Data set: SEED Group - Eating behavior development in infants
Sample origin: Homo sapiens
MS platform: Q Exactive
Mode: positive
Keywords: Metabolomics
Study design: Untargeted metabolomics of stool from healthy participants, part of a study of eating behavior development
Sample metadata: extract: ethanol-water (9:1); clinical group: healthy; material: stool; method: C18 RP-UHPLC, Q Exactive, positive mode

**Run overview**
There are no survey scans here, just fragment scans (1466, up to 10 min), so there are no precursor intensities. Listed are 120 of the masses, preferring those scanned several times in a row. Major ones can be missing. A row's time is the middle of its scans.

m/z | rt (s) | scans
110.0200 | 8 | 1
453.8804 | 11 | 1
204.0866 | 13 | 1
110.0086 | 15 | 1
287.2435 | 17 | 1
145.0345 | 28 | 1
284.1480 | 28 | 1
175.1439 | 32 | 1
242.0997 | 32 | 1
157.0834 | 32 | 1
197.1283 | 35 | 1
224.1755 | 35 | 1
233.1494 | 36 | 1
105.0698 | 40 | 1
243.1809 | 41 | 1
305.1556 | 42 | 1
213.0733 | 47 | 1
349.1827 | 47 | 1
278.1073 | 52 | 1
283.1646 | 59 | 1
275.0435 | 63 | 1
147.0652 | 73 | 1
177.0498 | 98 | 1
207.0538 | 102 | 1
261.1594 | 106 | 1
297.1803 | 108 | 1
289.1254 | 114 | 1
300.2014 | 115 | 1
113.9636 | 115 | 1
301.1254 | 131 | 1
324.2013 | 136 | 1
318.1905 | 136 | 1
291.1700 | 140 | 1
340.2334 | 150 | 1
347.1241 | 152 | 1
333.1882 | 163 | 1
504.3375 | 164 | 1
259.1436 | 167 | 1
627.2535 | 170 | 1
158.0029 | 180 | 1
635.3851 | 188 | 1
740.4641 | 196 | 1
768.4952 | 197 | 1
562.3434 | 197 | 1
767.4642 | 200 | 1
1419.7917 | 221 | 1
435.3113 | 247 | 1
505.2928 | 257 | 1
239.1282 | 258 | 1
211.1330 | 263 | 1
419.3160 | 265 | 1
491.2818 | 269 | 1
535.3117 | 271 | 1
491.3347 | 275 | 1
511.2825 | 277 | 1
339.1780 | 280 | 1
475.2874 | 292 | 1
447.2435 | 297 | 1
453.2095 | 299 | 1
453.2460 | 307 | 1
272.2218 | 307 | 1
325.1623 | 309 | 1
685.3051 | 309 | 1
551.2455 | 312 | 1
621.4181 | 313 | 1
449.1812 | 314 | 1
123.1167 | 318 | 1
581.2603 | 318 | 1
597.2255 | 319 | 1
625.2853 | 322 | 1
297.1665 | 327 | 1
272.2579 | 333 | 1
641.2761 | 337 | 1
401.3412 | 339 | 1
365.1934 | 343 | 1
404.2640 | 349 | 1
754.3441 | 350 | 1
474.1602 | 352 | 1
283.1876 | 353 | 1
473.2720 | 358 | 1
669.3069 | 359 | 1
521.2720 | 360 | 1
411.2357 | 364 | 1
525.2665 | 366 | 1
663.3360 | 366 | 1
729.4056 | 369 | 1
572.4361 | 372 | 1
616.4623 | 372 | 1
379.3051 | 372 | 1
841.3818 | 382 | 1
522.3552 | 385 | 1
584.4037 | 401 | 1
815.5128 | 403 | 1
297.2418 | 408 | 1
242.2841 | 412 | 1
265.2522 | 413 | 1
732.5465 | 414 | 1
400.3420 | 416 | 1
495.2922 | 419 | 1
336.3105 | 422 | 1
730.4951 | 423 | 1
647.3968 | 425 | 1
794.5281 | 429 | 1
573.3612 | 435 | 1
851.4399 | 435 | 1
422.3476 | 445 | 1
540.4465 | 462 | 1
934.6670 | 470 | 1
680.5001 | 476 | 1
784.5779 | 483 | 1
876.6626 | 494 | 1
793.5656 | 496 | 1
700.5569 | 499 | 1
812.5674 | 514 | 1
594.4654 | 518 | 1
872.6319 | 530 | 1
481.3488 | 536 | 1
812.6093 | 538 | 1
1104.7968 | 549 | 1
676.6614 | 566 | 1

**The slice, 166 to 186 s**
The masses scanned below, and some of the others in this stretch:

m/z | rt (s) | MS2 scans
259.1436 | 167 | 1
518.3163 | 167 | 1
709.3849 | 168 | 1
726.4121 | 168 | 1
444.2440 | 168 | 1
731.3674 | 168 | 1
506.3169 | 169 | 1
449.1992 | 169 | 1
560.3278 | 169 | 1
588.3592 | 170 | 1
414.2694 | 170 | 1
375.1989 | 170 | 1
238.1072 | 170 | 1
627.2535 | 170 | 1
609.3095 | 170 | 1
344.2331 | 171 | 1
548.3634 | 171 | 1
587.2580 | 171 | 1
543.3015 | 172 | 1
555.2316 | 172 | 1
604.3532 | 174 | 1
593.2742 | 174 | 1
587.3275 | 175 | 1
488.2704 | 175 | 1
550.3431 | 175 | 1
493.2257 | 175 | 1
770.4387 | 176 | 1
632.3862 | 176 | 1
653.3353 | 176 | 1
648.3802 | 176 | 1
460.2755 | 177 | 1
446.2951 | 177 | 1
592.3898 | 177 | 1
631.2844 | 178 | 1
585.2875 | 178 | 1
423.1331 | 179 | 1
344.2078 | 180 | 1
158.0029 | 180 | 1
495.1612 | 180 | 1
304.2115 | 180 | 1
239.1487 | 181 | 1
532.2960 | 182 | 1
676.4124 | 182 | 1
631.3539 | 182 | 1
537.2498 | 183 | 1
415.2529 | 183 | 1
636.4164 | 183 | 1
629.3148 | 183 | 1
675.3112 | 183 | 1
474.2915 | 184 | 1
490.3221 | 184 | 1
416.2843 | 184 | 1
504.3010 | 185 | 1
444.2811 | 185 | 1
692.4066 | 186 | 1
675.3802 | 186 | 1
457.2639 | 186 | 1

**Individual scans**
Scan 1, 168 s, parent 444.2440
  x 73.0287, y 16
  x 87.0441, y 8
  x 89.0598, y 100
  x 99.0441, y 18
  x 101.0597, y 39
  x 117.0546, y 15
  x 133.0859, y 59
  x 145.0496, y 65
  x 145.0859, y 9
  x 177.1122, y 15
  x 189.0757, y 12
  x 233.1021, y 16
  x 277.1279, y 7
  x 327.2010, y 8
C18H38NO11+; most likely C18H34O11 as [M+NH4]+. No structure assigned. Estimated probability 0.98.
Annotated peaks: m/z 73.0287 C3H5O2+ | m/z 87.0441 C4H7O2+ | m/z 89.0598 C4H9O2+ | m/z 99.0441 C5H7O2+ | m/z 101.0597 C5H9O2+ | m/z 117.0546 C5H9O3+ | m/z 145.0496 C6H9O4+ | m/z 145.0859 C7H13O3+ | m/z 177.1122 C8H17O4+ | m/z 189.0757 C8H13O5+ | m/z 233.1021 C10H17O6+ | m/z 327.2010 C14H31O8+
Possible structures for C18H34O11 [M+NH4]+ (probability): 15% O=C(O)CCC(=O)OCCOCCOCCOCCOCCOCCOCCO (in silico) | 85% other

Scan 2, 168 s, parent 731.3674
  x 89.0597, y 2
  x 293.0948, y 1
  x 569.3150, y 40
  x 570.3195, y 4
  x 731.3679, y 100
C30H60NaO18+; most likely C30H60O18 as [M+Na]+. No structure assigned. Estimated probability 0.76.
Annotated peaks: m/z 569.3150 C24H50NaO13+ | m/z 731.3679 C30H60NaO18+ (precursor)
Possible structures for C30H60O18 [M+Na]+ (probability): 16% OCCOCCOCCOCCOCCOCCOCCOCCOCCOCCOCCOCCOC1OC(CO)C(O)C(O)C1O (in silico) | 84% other

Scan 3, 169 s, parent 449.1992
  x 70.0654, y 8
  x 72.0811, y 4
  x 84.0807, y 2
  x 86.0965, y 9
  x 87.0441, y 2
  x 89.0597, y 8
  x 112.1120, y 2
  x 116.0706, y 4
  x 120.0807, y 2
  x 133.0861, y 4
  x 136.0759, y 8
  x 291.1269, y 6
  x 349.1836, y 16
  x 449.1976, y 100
Appears at about the same time as scan 1, and together they fit one molecule, C18H34O11, as [M+NH4]+ there and [M+Na]+ here. From this scan alone: Low-mass fragments fit 136.0759 C8H10NO+, 120.0807 C8H10N+, 116.0706 C5H10NO2+, 112.1120 C7H14N+, 89.0597 C4H9O2+, 87.0441 C4H7O2+, 86.0965 C5H12N+, 84.0807 C5H10N+, 72.0811 C4H10N+, 70.0654 C4H8N+. Formula: undetermined. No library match.

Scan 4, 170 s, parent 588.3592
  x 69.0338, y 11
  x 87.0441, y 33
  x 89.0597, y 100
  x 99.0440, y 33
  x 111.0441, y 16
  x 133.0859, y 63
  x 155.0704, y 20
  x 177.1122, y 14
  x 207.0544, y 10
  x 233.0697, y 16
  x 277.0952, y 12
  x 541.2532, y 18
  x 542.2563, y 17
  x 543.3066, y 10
C26H54NO13+; most likely C26H50O13 as [M+NH4]+. No structure assigned. Estimated probability 0.84.
Annotated peaks: m/z 69.0338 C4H5O+ | m/z 87.0441 C4H7O2+ | m/z 89.0597 C4H9O2+ | m/z 99.0440 C5H7O2+ | m/z 111.0441 C6H7O2+ | m/z 155.0704 C8H11O3+ | m/z 177.1122 C8H17O4+ | m/z 277.0952 C14H15NO5+•

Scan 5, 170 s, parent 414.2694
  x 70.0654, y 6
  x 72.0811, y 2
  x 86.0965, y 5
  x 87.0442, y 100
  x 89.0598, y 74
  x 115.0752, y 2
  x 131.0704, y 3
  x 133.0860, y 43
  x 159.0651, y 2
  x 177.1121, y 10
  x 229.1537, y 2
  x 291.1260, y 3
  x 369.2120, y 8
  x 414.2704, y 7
C18H40NO9+; most likely C18H36O9 as [M+NH4]+. No structure assigned. Estimated probability 0.71.
Annotated peaks: m/z 87.0442 C4H7O2+ | m/z 89.0598 C4H9O2+ | m/z 177.1121 C8H17O4+ | m/z 369.2120 C16H33O9+ | m/z 414.2704 C18H40NO9+ (precursor)
Possible structures for C18H36O9 [M+NH4]+ (probability): 34% C=COCCOCCOCCOCCOCCOCCOCCOCCO | 66% other

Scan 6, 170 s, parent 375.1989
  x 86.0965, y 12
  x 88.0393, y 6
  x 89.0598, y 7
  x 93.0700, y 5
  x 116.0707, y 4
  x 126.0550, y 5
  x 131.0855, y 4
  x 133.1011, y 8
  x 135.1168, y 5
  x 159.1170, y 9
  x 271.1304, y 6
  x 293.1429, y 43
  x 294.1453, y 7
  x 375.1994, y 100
Low-mass fragments fit 159.1170 C12H15+, 135.1168 C10H15+, 131.0855 C10H11+, 126.0550 C6H8NO2+, 116.0707 C5H10NO2+, 93.0700 C7H9+, 89.0598 C4H9O2+, 88.0393 C3H6NO2+, 86.0965 C5H12N+. Formula: undetermined. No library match.

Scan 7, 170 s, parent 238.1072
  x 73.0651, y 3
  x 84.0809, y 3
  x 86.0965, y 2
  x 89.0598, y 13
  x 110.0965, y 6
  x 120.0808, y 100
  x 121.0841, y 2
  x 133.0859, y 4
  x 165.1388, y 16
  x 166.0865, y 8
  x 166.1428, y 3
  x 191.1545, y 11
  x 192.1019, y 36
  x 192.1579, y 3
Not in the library, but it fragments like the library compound (C=CC(=O)NC(Cc1ccccc1)C(=O)O) offset by +18.0106 = +H2O. That gives C12H16NO4+. Treat the relationship as a lead only.
Annotated peaks: m/z 86.0965 C5H12N+ | m/z 120.0808 C8H10N+ | m/z 166.0865 C9H12NO2+ | m/z 192.1019 C11H14NO2+

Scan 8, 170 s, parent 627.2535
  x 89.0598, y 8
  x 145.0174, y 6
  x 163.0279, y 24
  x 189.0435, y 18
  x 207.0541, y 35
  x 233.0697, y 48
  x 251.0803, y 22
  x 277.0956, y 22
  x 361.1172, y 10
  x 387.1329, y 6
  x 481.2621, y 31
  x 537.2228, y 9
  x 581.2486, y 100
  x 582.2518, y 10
Losses from the precursor: CH2O2 to 581.2486. Low-mass fragments fit 89.0598 C4H9O2+. Formula: undetermined. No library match.

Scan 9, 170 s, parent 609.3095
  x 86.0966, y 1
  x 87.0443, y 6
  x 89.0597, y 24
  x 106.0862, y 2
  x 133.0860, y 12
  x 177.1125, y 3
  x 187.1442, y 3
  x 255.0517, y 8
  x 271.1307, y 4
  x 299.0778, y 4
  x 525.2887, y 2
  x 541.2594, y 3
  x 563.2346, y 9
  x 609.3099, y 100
Best ion formula, uncertain: C26H50NaO14+. This ion alone may not settle the call. Estimated probability 0.71.
Annotated peaks: m/z 87.0443 C4H7O2+ | m/z 89.0597 C4H9O2+ | m/z 177.1125 C8H17O4+ | m/z 609.3099 C26H50NaO14+ (precursor)

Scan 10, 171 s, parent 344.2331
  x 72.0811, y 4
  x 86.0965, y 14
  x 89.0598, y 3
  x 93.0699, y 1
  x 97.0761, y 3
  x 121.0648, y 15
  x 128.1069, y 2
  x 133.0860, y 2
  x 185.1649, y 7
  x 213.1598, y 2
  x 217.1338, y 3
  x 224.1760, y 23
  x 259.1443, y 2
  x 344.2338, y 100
Best ion formula, uncertain: C20H30N3O2+. Estimated probability 0.76.
Annotated peaks: m/z 72.0811 C4H10N+ | m/z 86.0965 C5H12N+ | m/z 93.0699 C7H9+ | m/z 97.0761 C5H9N2+ | m/z 121.0648 C8H9O+ | m/z 128.1069 C7H14NO+ | m/z 185.1649 C10H21N2O+ | m/z 213.1598 C11H21N2O2+ | m/z 217.1338 C13H17N2O+ | m/z 224.1760 C12H22N3O+ | m/z 259.1443 C15H19N2O2+ | m/z 344.2338 C20H30N3O2+ (precursor)

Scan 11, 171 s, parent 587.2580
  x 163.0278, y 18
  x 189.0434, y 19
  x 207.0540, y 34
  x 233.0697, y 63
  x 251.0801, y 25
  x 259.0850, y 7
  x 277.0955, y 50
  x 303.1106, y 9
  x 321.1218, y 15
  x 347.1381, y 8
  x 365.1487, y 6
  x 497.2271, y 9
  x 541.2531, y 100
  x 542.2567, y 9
Losses from the precursor: CH2O2 to 541.2531. Formula: undetermined. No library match.

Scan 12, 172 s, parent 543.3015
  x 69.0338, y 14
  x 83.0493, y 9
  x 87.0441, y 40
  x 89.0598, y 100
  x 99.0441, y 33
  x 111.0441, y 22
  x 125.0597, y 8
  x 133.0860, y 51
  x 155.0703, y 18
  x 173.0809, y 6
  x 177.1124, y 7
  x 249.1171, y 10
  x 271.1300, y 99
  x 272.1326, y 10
C24H47O13+; most likely C24H46O13 as [M+H]+. No structure assigned. Estimated probability 0.88.
Annotated peaks: m/z 69.0338 C4H5O+ | m/z 83.0493 C5H7O+ | m/z 87.0441 C4H7O2+ | m/z 89.0598 C4H9O2+ | m/z 99.0441 C5H7O2+ | m/z 111.0441 C6H7O2+ | m/z 125.0597 C7H9O2+ | m/z 155.0703 C8H11O3+ | m/z 173.0809 C8H13O4+ | m/z 177.1124 C8H17O4+
Possible structures for C24H46O13 [M+H]+ (probability): 9% OCCOCCOCCOCCOCCOC1COC2C(OCCOCCOCCOCCO)COC12 (in silico) | 4% O=C(O)CCCCC(=O)OCCOCCOCCOCCOCCOCCOCCOCCOCCO | 87% other

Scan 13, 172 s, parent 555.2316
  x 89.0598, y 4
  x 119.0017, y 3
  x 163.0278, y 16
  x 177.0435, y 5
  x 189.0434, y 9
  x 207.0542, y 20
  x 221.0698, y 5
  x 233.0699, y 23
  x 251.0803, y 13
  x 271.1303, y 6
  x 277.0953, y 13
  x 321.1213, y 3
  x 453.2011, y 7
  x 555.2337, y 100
Low-mass fragments fit 89.0598 C4H9O2+. Formula: undetermined. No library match.

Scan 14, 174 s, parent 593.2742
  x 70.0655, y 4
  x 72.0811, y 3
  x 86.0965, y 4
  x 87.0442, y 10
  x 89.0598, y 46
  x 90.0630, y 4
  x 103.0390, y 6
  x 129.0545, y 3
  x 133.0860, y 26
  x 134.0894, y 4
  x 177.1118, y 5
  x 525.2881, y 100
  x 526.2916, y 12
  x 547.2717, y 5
Low-mass fragments fit 103.0390 C4H7O3+, 89.0598 C4H9O2+, 87.0442 C4H7O2+. Formula: undetermined. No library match.

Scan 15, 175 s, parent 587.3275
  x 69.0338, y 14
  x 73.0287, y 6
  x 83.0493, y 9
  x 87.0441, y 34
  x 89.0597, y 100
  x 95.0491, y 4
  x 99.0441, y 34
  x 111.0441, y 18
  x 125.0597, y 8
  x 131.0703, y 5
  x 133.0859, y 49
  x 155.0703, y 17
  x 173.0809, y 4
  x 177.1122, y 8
Ion formula C26H51O14+; adduct and structure open. Estimated probability 0.97.
Annotated peaks: m/z 69.0338 C4H5O+ | m/z 73.0287 C3H5O2+ | m/z 83.0493 C5H7O+ | m/z 87.0441 C4H7O2+ | m/z 89.0597 C4H9O2+ | m/z 95.0491 C6H7O+ | m/z 99.0441 C5H7O2+ | m/z 111.0441 C6H7O2+ | m/z 125.0597 C7H9O2+ | m/z 131.0703 C6H11O3+ | m/z 155.0703 C8H11O3+ | m/z 173.0809 C8H13O4+ | m/z 177.1122 C8H17O4+

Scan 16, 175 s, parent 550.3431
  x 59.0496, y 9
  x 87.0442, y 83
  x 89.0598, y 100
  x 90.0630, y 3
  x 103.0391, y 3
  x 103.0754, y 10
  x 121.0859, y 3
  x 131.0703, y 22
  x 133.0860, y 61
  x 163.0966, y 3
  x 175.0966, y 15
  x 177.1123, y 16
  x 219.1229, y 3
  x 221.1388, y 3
C23H52NO13+; most likely C23H48O13 as [M+NH4]+. No structure assigned. Estimated probability 0.88.
Annotated peaks: m/z 59.0496 C3H7O+ | m/z 87.0442 C4H7O2+ | m/z 89.0598 C4H9O2+ | m/z 103.0754 C5H11O2+ | m/z 131.0703 C6H11O3+ | m/z 175.0966 C8H15O4+ | m/z 177.1123 C8H17O4+

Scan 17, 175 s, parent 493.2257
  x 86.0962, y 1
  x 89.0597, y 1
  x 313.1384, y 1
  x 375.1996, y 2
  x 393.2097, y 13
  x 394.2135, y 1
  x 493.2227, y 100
C20H38NaO12+; most likely C20H38O12 as [M+Na]+. No structure assigned. This ion alone may not settle the call. Estimated probability 0.92.
Annotated peaks: m/z 89.0597 C4H9O2+ | m/z 375.1996 C16H32NaO8+ | m/z 393.2097 C16H34NaO9+ | m/z 493.2227 C20H38NaO12+ (precursor)

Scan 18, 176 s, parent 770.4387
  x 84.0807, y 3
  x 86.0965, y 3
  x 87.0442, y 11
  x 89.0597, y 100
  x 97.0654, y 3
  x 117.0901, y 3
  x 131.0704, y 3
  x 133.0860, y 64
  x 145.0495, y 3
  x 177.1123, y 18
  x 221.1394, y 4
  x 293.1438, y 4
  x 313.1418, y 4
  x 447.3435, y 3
Low-mass fragments fit 89.0597 C4H9O2+, 87.0442 C4H7O2+. Formula: undetermined. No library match.

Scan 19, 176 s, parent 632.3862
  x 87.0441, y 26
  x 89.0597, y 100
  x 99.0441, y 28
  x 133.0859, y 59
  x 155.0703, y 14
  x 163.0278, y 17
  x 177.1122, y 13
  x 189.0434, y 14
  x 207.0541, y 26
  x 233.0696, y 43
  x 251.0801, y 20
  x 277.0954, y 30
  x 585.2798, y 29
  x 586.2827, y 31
Best ion formula, uncertain: C28H58NO14+. This spectrum alone may not be enough to confirm it. Estimated probability 0.61.
Annotated peaks: m/z 87.0441 C4H7O2+ | m/z 89.0597 C4H9O2+ | m/z 99.0441 C5H7O2+ | m/z 155.0703 C8H11O3+ | m/z 177.1122 C8H17O4+ | m/z 251.0801 C12H13NO5+• | m/z 277.0954 C14H15NO5+•

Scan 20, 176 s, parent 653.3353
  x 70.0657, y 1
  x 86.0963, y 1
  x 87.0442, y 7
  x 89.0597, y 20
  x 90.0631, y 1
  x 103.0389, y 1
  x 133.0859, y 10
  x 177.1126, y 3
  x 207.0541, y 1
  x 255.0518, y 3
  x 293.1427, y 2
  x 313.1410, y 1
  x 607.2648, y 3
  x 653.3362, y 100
Low-mass fragments fit 103.0389 C4H7O3+, 89.0597 C4H9O2+, 87.0442 C4H7O2+, 86.0963 C5H12N+, 70.0657 C4H8N+. Formula: undetermined. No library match.

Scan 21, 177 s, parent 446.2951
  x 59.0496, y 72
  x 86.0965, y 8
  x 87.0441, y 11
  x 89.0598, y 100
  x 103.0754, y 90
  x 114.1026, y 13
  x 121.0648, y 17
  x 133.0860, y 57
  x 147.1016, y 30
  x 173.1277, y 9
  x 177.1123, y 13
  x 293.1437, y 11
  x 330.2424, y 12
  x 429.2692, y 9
[M+NH4]+ of C19H40O10, probably nonaethylene glycol monomethyl ether, COCCOCCOCCOCCOCCOCCOCCOCCOCCO. Estimated probability 0.73. Likely class: Organooxygen compounds.
Annotated peaks: m/z 59.0496 C3H7O+ | m/z 87.0441 C4H7O2+ | m/z 89.0598 C4H9O2+ | m/z 103.0754 C5H11O2+ from *CCOCCOC | m/z 121.0648 C8H9O+ | m/z 147.1016 C7H15O3+ from *CCOCCOCCOC | m/z 177.1123 C8H17O4+ | m/z 429.2692 C19H41O10+
Possible structures for C19H40O10 [M+NH4]+ (probability): 73% nonaethylene glycol monomethyl ether, COCCOCCOCCOCCOCCOCCOCCOCCOCCO | 27% other

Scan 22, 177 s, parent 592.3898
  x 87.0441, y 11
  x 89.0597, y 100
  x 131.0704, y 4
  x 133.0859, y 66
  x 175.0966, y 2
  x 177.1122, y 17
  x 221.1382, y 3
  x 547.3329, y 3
C26H58NO13+; most likely C26H54O13 as [M+NH4]+. No structure assigned. Estimated probability 0.77. Likely class: Organooxygen compounds.
Annotated peaks: m/z 87.0441 C4H7O2+ | m/z 89.0597 C4H9O2+ | m/z 177.1122 C8H17O4+
Possible structures for C26H54O13 [M+NH4]+ (probability): 43% CCOCCOCCOCCOCCOCCOCCOCCOCCOCCOCCOCCOCCO | 5% OCCOCCOCCOCCOCCOCCCCOCCOCCOCCOCCOCCOCCO | 52% other

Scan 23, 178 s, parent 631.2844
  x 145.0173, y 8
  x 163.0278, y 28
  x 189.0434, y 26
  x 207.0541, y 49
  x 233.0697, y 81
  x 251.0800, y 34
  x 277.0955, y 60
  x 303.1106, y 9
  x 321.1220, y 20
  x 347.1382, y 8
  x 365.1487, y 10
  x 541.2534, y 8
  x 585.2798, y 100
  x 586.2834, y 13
Losses from the precursor: CH2O2 to 585.2798. Formula: undetermined. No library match.

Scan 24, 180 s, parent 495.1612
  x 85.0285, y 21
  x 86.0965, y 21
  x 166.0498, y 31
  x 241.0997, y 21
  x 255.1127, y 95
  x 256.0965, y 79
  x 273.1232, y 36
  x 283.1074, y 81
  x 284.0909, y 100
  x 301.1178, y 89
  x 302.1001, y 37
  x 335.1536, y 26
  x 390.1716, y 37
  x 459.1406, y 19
Best ion formula, uncertain: C22H27N2O11+. Estimated probability 0.54.
Annotated peaks: m/z 85.0285 C4H5O2+ | m/z 86.0965 C5H12N+ | m/z 166.0498 C8H8NO3+ | m/z 255.1127 C15H15N2O2+ | m/z 256.0965 C15H14NO3+ | m/z 273.1232 C15H17N2O3+ | m/z 283.1074 C16H15N2O3+ | m/z 284.0909 C16H14NO4+ | m/z 301.1178 C16H17N2O4+ | m/z 302.1001 C13H18O8+• | m/z 459.1406 C22H23N2O9+

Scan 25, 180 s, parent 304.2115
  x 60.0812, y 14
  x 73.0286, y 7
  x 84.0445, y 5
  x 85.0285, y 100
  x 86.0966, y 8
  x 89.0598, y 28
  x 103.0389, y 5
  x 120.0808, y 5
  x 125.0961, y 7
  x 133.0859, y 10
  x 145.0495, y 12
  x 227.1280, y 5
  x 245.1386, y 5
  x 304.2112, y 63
Fragments are those of a acylcarnitine. Mass fits CAR 8:0;O, C15H29NO5, as [M+H]+. Only the carbons, unsaturation and extra oxygens of the chain are known.
Annotated peaks: m/z 60.0812 C3H10N+ | m/z 73.0286 C3H5O2+ | m/z 84.0445 C4H6NO+ | m/z 85.0285 C4H5O2+ | m/z 86.0966 C5H12N+ | m/z 89.0598 C4H9O2+ | m/z 103.0389 C4H7O3+ | m/z 120.0808 C8H10N+ | m/z 125.0961 C8H13O+ | m/z 145.0495 C6H9O4+ | m/z 227.1280 C12H19O4+ | m/z 245.1386 C12H21O5+ | m/z 304.2112 C15H30NO5+ (precursor)

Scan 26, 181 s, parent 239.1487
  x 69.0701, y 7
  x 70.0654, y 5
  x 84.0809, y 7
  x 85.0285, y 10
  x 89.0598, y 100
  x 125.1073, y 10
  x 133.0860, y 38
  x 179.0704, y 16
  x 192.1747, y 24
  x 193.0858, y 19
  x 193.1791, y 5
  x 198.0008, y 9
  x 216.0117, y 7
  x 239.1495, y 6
[M+H]+ of C10H22O6; a weak lead is pentaethylene glycol, OCCOCCOCCOCCOCCO or something close to it. Estimated probability 0.58.
Annotated peaks: m/z 69.0701 C5H9+ | m/z 85.0285 C4H5O2+ | m/z 89.0598 C4H9O2+ | m/z 239.1495 C10H23O6+ (precursor)
Possible structures for C10H22O6 [M+H]+ (probability): 43% pentaethylene glycol, OCCOCCOCCOCCOCCO | 57% other

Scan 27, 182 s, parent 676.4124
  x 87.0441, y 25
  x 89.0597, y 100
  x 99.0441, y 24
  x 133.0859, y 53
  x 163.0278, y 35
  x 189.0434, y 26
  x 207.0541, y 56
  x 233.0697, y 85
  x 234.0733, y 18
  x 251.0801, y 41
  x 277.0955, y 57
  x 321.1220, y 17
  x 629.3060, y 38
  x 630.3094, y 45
Low-mass fragments fit 99.0441 C5H7O2+, 89.0597 C4H9O2+, 87.0441 C4H7O2+. Candidate ion formulas, none certain: C32H64NNaO10P+ 0.13. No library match.

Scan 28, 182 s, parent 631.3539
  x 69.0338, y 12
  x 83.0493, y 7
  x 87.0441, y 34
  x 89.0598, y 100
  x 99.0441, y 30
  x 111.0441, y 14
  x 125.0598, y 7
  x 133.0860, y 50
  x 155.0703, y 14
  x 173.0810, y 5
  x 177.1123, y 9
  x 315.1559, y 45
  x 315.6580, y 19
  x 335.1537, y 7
Ion formula C28H55O15+; adduct and structure open. Estimated probability 0.93.
Annotated peaks: m/z 69.0338 C4H5O+ | m/z 83.0493 C5H7O+ | m/z 87.0441 C4H7O2+ | m/z 89.0598 C4H9O2+ | m/z 99.0441 C5H7O2+ | m/z 111.0441 C6H7O2+ | m/z 125.0598 C7H9O2+ | m/z 155.0703 C8H11O3+ | m/z 173.0810 C8H13O4+ | m/z 177.1123 C8H17O4+

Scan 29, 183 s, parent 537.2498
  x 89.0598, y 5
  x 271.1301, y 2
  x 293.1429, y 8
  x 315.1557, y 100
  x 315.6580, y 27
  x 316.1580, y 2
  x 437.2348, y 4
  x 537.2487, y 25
Ion formula C22H42NaO13+; adduct and structure open. This ion alone may not settle the call. Much of the strong signal is not assigned to this ion.

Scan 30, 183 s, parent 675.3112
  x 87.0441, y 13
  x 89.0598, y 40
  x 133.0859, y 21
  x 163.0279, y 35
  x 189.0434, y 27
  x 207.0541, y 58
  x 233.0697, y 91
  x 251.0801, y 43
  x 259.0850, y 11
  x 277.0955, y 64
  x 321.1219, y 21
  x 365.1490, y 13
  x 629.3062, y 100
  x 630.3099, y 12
Losses from the precursor: CH2O2 to 629.3062. Low-mass fragments fit 89.0598 C4H9O2+, 87.0441 C4H7O2+. Formula: undetermined. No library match.

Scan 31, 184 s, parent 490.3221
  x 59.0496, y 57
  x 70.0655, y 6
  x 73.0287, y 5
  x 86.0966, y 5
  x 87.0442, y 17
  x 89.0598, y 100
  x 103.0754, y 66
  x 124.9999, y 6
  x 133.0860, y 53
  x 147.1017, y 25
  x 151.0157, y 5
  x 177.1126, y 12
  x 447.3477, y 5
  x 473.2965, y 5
[M+NH4]+ of C21H44O11, probably COCCOCCOCCOCCOCCOCCOCCOCCOCCOCCO. Estimated probability 0.72. Likely class: Organooxygen compounds.
Annotated peaks: m/z 59.0496 C3H7O+ | m/z 73.0287 C3H5O2+ | m/z 87.0442 C4H7O2+ | m/z 89.0598 C4H9O2+ | m/z 103.0754 C5H11O2+ from *CCOCCOC | m/z 147.1017 C7H15O3+ from *CCOCCOCCOC | m/z 177.1126 C8H17O4+ | m/z 473.2965 C21H45O11+
Possible structures for C21H44O11 [M+NH4]+ (probability): 72% COCCOCCOCCOCCOCCOCCOCCOCCOCCOCCO | 28% other

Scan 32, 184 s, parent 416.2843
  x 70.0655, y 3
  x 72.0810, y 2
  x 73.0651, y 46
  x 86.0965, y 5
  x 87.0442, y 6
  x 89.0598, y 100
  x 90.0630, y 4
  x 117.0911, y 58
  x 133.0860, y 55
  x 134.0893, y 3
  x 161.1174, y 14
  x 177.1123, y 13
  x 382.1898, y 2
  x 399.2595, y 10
[M+NH4]+ of C18H38O9, probably 3,6,9,12,15,18,21,24-octaoxahexacosan-1-ol, CCOCCOCCOCCOCCOCCOCCOCCOCCO. Estimated probability 0.74. Likely class: Organooxygen compounds.
Annotated peaks: m/z 73.0651 C4H9O+ from *CCOCC | m/z 87.0442 C4H7O2+ | m/z 89.0598 C4H9O2+ | m/z 117.0911 C6H13O2+ from *CCOCCOCC | m/z 161.1174 C8H17O3+ from *CCOCCOCCOCC | m/z 177.1123 C8H17O4+ | m/z 399.2595 C18H39O9+
Possible structures for C18H38O9 [M+NH4]+ (probability): 74% 3,6,9,12,15,18,21,24-octaoxahexacosan-1-ol, CCOCCOCCOCCOCCOCCOCCOCCOCCO | 26% other

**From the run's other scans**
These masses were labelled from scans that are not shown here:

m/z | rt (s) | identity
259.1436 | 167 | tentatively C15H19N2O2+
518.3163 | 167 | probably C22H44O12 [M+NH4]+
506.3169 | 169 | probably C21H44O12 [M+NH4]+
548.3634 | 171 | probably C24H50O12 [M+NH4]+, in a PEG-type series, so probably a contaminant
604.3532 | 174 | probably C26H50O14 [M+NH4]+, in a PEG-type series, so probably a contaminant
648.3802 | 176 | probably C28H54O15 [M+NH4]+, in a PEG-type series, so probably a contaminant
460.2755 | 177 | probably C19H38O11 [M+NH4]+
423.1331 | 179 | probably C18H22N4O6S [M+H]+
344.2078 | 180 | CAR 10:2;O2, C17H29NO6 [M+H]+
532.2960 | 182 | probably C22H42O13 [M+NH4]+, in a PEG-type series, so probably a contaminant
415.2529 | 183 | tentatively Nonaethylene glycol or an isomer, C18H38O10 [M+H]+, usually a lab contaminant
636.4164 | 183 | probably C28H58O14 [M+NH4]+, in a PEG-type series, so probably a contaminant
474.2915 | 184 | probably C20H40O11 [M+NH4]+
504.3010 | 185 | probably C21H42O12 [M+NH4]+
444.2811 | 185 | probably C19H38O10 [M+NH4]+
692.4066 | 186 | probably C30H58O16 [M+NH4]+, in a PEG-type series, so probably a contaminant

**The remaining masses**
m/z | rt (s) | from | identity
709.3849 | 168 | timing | probably [M+H]+ of the molecule that gives 731.3674 (C30H60O18)
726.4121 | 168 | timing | probably [M+NH4]+ of the molecule that gives 731.3674 (C30H60O18)
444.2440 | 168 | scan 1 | probably C18H34O11 [M+NH4]+, in a PEG-type series, so probably a contaminant
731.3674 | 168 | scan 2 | probably C30H60O18 [M+Na]+
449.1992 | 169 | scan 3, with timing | probably [M+Na]+ of the molecule that gives 444.2440 (C18H34O11), in a PEG-type series, so probably a contaminant
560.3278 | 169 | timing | probably [M+NH4]+ of the molecule that gives 543.3015 (C24H46O13), in a PEG-type series, so probably a contaminant
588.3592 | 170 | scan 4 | probably C26H50O13 [M+NH4]+, in a PEG-type series, so probably a contaminant
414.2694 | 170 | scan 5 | probably C18H36O9 [M+NH4]+
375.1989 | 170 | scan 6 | unassigned
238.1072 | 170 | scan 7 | C12H16NO4+
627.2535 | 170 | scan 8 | unassigned
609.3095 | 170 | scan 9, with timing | probably [M+Na]+ of the molecule that gives 604.3532 (C26H50O14), in a PEG-type series, so probably a contaminant
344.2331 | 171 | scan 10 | tentatively C20H30N3O2+
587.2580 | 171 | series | likely a PEG-type polymer or detergent, one of a series with steps of C2H4O
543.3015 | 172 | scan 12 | probably C24H46O13 [M+H]+, in a PEG-type series, so probably a contaminant
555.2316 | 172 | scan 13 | unassigned
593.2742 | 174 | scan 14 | unassigned
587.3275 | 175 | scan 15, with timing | probably [M+H]+ of the molecule that gives 604.3532 (C26H50O14), in a PEG-type series, so probably a contaminant
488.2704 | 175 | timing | probably [M+NH4]+ of the molecule that gives 493.2257 (C20H38O12)
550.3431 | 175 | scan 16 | probably C23H48O13 [M+NH4]+
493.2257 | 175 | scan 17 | probably C20H38O12 [M+Na]+
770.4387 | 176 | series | likely a PEG-type polymer or detergent, one of a series with steps of C2H4O
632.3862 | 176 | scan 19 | tentatively C28H58NO14+, in a PEG-type series, so probably a contaminant
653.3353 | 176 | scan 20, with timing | probably [M+Na]+ of the molecule that gives 648.3802 (C28H54O15), in a PEG-type series, so probably a contaminant
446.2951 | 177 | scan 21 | likely nonaethylene glycol monomethyl ether, C19H40O10 [M+NH4]+, usually a lab contaminant
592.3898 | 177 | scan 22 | probably C26H54O13 [M+NH4]+, in a PEG-type series, so probably a contaminant
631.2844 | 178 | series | likely a PEG-type polymer or detergent, one of a series with steps of C2H4O
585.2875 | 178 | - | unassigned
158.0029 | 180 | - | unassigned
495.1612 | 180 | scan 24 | tentatively C22H27N2O11+
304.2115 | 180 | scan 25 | CAR 8:0;O, C15H29NO5 [M+H]+
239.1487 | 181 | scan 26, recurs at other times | tentatively pentaethylene glycol or an isomer, C10H22O6 [M+H]+, usually a lab contaminant (perhaps background, or a peak's tail)
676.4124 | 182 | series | likely a PEG-type polymer or detergent, one of a series with steps of C2H4O
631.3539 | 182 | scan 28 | C28H55O15+, in a PEG-type series, so probably a contaminant
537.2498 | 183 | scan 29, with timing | probably [M+Na]+ of the molecule that gives 532.2960 (C22H42O13), in a PEG-type series, so probably a contaminant
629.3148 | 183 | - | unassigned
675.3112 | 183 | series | likely a PEG-type polymer or detergent, one of a series with steps of C2H4O
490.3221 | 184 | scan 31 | likely COCCOCCOCCOCCOCCOCCOCCOCCOCCOCCO, C21H44O11 [M+NH4]+, usually a lab contaminant
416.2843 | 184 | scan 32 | likely 3,6,9,12,15,18,21,24-octaoxahexacosan-1-ol, C18H38O9 [M+NH4]+, usually a lab contaminant
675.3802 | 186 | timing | probably [M+H]+ of the molecule that gives 692.4066 (C30H58O16), in a PEG-type series, so probably a contaminant
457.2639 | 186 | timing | probably [M+H]+ of the molecule that gives 474.2915 (C20H40O11)

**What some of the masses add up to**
- At 168 s, 2 masses probably come from one molecule, C18H34O11, in a PEG-type series, so probably a contaminant: 444.2440 [M+NH4]+ and 449.1992 [M+Na]+.
- At 168 s, 3 masses probably come from one molecule, C30H60O18: 731.3674 [M+Na]+, 709.3849 [M+H]+ and 726.4121 [M+NH4]+.
- At 172 s, 2 masses probably come from one molecule, C24H46O13, in a PEG-type series, so probably a contaminant: 543.3015 [M+H]+ and 560.3278 [M+NH4]+.
- At 174 s, 3 masses probably come from one molecule, C26H50O14, in a PEG-type series, so probably a contaminant: 604.3532 [M+NH4]+, 587.3275 [M+H]+ and 609.3095 [M+Na]+.
- At 175 s, 2 masses probably come from one molecule, C20H38O12: 493.2257 [M+Na]+ and 488.2704 [M+NH4]+.
- At 176 s, 2 masses probably come from one molecule, C28H54O15, in a PEG-type series, so probably a contaminant: 648.3802 [M+NH4]+ and 653.3353 [M+Na]+.
- At 182 s, 2 masses probably come from one molecule, C22H42O13, in a PEG-type series, so probably a contaminant: 532.2960 [M+NH4]+ and 537.2498 [M+Na]+.
- At 184 s, 2 masses probably come from one molecule, C20H40O11: 474.2915 [M+NH4]+ and 457.2639 [M+H]+.
- At 186 s, 2 masses probably come from one molecule, C30H58O16, in a PEG-type series, so probably a contaminant: 692.4066 [M+NH4]+ and 675.3802 [M+H]+.